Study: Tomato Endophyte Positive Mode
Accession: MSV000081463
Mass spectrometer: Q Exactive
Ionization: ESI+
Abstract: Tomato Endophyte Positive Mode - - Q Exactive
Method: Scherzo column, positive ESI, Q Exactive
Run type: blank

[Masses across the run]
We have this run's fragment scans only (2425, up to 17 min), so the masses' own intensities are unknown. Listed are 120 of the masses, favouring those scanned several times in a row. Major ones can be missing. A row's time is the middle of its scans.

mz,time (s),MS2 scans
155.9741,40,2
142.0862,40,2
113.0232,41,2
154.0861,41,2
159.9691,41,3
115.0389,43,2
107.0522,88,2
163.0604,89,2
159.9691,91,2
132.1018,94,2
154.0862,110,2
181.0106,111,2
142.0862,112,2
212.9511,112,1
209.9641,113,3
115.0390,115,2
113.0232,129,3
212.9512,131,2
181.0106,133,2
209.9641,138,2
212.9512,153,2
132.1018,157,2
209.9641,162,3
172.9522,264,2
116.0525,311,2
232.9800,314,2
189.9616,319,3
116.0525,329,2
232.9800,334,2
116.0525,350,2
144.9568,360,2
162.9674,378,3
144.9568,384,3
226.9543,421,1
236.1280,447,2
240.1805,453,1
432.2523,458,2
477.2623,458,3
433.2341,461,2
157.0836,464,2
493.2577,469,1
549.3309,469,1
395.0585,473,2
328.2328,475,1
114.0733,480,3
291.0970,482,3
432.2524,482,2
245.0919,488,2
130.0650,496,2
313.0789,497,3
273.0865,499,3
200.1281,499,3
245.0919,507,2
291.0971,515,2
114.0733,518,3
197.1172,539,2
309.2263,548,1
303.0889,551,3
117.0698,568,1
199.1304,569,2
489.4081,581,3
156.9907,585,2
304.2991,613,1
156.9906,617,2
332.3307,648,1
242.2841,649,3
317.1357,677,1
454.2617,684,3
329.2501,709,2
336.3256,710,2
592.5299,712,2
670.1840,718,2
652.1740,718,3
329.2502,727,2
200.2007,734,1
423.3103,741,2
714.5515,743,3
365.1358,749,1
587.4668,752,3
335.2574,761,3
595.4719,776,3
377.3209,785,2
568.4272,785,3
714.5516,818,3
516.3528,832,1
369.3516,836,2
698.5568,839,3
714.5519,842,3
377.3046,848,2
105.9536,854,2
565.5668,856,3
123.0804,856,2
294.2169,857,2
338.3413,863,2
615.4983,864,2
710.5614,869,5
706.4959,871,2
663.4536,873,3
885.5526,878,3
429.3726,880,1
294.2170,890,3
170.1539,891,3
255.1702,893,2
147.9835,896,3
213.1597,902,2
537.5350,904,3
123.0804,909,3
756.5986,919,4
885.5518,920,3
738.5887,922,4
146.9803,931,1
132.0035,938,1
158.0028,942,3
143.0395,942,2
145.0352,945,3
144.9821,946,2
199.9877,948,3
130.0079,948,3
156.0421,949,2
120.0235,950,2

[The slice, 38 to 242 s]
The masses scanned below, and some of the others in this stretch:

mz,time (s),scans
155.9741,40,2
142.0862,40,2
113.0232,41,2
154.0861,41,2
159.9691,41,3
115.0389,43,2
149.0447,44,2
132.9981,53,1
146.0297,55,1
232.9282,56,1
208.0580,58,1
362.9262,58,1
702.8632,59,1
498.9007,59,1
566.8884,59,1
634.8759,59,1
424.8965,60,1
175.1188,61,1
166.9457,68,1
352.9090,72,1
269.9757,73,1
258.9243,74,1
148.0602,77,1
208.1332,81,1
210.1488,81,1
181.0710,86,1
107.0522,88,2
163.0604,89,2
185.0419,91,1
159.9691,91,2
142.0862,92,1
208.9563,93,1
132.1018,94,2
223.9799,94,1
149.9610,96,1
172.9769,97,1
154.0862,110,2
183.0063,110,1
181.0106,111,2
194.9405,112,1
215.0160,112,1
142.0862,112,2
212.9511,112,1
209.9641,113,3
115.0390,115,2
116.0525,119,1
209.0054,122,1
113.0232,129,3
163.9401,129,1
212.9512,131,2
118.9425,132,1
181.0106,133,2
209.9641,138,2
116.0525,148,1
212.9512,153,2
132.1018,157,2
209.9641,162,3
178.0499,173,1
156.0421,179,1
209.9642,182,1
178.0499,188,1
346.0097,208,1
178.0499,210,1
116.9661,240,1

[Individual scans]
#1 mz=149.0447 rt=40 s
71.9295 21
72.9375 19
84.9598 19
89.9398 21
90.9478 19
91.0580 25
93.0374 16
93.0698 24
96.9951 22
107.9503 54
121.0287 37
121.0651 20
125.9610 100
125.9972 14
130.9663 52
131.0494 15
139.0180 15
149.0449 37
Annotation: Formula: undetermined. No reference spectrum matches.

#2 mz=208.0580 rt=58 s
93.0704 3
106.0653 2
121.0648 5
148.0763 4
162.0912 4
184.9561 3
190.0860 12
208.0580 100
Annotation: The ion is C8H11NNaO4+. Another ion of the same compound would help confirm this.

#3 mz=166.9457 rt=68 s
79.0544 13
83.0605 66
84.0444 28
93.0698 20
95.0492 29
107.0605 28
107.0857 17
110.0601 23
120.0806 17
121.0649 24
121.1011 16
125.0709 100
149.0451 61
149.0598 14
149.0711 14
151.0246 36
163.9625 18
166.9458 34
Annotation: Formula: undetermined. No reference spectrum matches.

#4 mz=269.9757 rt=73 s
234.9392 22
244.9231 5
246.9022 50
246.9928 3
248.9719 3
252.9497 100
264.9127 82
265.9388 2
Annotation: Neutral losses: NH3 to 252.9497, H2O + NH3 to 234.9392. Formula: undetermined. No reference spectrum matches.

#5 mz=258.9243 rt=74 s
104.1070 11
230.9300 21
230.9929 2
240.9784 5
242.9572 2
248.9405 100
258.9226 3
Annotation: Likely inorganic or metal-containing ion.

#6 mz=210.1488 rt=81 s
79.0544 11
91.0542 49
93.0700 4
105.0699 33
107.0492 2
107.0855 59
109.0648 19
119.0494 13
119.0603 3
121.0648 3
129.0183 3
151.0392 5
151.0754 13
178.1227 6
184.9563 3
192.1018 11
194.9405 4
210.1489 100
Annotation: The ion is C12H20NO2+.
Peak assignments:
- 79.0544: C6H7+
- 91.0542: C7H7+
- 93.0700: C7H9+
- 105.0699: C8H9+
- 107.0855: C8H11+
- 109.0648: C7H9O+
- 121.0648: C8H9O+ (C4H11NO lost)
- 151.0754: C9H11O2+ (C3H9N lost)
- 178.1227: C11H16NO+ (CH4O lost)
- 210.1489: C12H20NO2+ precursor

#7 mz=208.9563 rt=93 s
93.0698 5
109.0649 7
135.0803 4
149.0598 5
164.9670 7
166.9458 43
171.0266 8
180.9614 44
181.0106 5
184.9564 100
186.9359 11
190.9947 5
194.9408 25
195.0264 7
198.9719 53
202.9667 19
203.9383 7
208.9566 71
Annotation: Neutral losses: CO to 180.9614, C2H2O to 166.9458. Formula: undetermined. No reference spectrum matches.

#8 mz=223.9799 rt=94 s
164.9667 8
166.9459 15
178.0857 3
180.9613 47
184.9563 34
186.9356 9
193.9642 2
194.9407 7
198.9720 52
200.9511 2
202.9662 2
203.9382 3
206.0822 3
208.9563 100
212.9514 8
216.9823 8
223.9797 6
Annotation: Likely inorganic or metal-containing ion.

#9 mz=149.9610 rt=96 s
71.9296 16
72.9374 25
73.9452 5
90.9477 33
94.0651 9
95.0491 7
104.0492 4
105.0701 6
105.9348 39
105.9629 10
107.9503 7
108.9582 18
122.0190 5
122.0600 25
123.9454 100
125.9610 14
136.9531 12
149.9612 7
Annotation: Likely inorganic or metal-containing ion.

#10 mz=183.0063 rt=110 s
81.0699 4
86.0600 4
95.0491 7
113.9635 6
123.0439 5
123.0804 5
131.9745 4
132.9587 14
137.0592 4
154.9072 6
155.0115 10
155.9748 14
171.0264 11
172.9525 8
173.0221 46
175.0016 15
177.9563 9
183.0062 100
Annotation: Neutral losses: CO to 155.0115. Formula: undetermined. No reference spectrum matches.

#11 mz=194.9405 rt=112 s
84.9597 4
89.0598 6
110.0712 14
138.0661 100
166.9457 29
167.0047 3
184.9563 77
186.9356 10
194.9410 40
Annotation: Neutral losses: CO to 166.9457. Formula: undetermined. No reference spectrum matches.

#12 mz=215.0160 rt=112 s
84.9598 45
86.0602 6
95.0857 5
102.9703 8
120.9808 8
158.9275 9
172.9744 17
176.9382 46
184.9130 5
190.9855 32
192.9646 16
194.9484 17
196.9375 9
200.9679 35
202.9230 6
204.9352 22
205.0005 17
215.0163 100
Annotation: Likely inorganic or metal-containing ion.

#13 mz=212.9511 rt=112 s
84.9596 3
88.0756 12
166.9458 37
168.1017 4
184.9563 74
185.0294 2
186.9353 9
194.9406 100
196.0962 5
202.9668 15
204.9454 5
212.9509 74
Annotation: Likely inorganic or metal-containing ion.

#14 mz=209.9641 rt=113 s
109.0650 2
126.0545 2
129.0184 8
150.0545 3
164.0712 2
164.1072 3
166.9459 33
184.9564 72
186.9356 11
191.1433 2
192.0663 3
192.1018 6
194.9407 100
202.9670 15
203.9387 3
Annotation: Likely inorganic or metal-containing ion.

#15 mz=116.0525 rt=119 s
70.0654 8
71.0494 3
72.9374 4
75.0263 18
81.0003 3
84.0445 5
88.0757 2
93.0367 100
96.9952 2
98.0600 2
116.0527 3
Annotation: Reads as aluminium adduct ion (AlC3H9N2O+).

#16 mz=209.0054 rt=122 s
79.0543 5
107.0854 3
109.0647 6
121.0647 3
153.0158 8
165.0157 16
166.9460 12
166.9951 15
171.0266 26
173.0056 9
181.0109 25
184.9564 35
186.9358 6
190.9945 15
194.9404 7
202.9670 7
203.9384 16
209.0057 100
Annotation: Ion formula probably C7H6NaO6+. Another ion of the same compound would help confirm this.

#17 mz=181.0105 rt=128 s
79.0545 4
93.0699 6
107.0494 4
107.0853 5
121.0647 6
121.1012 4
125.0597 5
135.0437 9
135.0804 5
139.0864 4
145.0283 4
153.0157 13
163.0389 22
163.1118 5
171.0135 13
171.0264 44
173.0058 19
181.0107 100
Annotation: Ion formula probably C6H6NaO5+. Another ion of the same compound would help confirm this.

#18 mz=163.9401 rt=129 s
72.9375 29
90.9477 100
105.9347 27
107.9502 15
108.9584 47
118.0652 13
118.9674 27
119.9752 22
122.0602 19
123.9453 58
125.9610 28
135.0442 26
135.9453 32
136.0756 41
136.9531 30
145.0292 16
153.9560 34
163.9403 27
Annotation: Likely inorganic or metal-containing ion.

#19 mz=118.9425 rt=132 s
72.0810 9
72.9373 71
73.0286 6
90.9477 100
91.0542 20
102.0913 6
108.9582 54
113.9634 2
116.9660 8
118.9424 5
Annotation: Likely inorganic or metal-containing ion.

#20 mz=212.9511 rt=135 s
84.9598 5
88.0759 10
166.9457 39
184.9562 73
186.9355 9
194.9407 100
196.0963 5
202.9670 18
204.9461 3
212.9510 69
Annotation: Likely inorganic or metal-containing ion.

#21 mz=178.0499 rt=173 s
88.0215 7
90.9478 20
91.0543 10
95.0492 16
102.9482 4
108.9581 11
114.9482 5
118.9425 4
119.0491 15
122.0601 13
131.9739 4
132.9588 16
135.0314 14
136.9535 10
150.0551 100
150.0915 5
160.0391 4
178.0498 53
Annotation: C9H8NO3+; most likely C9H7NO3 as [M+H]+. No structure assigned.
Peak assignments:
- 91.0543: C7H7+ (C2HNO3 lost)
- 95.0492: C6H7O+ (C3HNO2 lost)
- 119.0491: C8H7O+ (CHNO2 lost)
- 122.0601: C7H8NO+ (C2O2 lost)
- 135.0314: C7H5NO2+•
- 150.0551: C8H8NO2+ (CO lost)
- 178.0498: C9H8NO3+ precursor

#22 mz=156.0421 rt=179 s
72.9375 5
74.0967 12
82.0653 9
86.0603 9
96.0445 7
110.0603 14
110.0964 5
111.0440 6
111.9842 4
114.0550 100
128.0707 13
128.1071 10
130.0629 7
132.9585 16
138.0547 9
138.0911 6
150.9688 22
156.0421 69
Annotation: Fragments with one fitting formula: 111.0440 C6H7O2+. Formula: undetermined. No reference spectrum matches.

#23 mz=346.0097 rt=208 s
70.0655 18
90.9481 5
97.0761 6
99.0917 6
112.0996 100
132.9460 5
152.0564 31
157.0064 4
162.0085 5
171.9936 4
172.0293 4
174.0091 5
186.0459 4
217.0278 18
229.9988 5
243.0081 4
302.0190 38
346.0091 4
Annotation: Neutral losses: CO2 to 302.0190. Fragments with one fitting formula: 99.0917 C5H11N2+, 97.0761 C5H9N2+, 70.0655 C4H8N+. Often a marker: 70.0655 (proline immonium); isomers are possible. Formula: undetermined. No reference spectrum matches.

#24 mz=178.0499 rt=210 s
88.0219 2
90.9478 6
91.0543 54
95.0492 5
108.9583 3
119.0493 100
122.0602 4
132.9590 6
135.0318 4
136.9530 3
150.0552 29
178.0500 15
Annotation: The ion is C9H8NO3+.
Peak assignments:
- 91.0543: C7H7+ (C2HNO3 lost)
- 95.0492: C6H7O+ (C3HNO2 lost)
- 119.0493: C8H7O+ (CHNO2 lost)
- 122.0602: C7H8NO+ (C2O2 lost)
- 150.0552: C8H8NO2+ (CO lost)
- 178.0500: C9H8NO3+ precursor

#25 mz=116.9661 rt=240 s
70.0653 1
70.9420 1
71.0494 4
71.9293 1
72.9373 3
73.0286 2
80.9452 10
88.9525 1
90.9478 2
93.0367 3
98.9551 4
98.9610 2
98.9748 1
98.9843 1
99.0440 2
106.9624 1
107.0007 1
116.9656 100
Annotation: Neutral losses: H2O to 98.9551, 2 H2O to 80.9452. Formula: undetermined. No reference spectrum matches.

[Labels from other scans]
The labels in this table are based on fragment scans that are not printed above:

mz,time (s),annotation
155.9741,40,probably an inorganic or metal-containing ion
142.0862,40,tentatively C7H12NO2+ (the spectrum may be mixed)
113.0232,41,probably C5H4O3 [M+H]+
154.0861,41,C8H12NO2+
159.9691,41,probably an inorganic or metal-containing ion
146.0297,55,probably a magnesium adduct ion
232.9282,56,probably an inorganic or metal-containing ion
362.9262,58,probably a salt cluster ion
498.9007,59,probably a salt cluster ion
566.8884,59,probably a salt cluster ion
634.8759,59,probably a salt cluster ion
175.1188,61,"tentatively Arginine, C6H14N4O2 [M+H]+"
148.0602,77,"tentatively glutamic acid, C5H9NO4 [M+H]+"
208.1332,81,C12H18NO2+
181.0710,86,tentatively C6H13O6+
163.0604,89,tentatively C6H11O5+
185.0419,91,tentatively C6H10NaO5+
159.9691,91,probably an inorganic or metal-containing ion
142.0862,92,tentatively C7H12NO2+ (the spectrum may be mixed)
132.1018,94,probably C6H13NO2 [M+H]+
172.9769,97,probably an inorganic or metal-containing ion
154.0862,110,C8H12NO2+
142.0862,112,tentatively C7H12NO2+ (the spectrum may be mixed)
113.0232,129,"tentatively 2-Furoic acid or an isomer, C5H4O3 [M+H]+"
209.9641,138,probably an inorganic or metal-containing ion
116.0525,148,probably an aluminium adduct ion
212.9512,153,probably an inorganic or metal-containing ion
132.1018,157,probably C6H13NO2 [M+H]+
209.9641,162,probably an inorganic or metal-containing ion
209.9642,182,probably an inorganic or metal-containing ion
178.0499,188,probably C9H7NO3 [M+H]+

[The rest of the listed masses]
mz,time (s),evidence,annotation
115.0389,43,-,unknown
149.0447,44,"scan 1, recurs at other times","unknown (perhaps background, or a peak's tail)"
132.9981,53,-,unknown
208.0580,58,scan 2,probably C8H11NNaO4+
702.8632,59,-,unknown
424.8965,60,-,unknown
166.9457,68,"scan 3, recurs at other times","unknown (perhaps background, or a peak's tail)"
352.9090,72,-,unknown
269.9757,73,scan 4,unknown
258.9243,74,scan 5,probably an inorganic or metal-containing ion
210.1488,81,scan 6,C12H20NO2+
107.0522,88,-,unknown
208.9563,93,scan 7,unknown
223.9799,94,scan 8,probably an inorganic or metal-containing ion
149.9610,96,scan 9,probably an inorganic or metal-containing ion
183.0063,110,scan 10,unknown
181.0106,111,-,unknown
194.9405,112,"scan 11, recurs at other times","unknown (perhaps background, or a peak's tail)"
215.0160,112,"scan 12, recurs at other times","probably an inorganic or metal-containing ion (perhaps background, or a peak's tail)"
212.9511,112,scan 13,probably an inorganic or metal-containing ion
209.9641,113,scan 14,probably an inorganic or metal-containing ion
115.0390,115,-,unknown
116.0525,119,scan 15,probably an aluminium adduct ion
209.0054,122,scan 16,tentatively C7H6NaO6+
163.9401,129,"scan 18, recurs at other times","probably an inorganic or metal-containing ion (perhaps background, or a peak's tail)"
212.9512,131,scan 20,probably an inorganic or metal-containing ion
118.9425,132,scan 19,probably an inorganic or metal-containing ion
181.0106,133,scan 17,tentatively C6H6NaO5+
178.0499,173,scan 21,probably C9H7NO3 [M+H]+
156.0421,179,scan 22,unknown
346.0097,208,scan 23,unknown
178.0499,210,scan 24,C9H8NO3+
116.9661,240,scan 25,unknown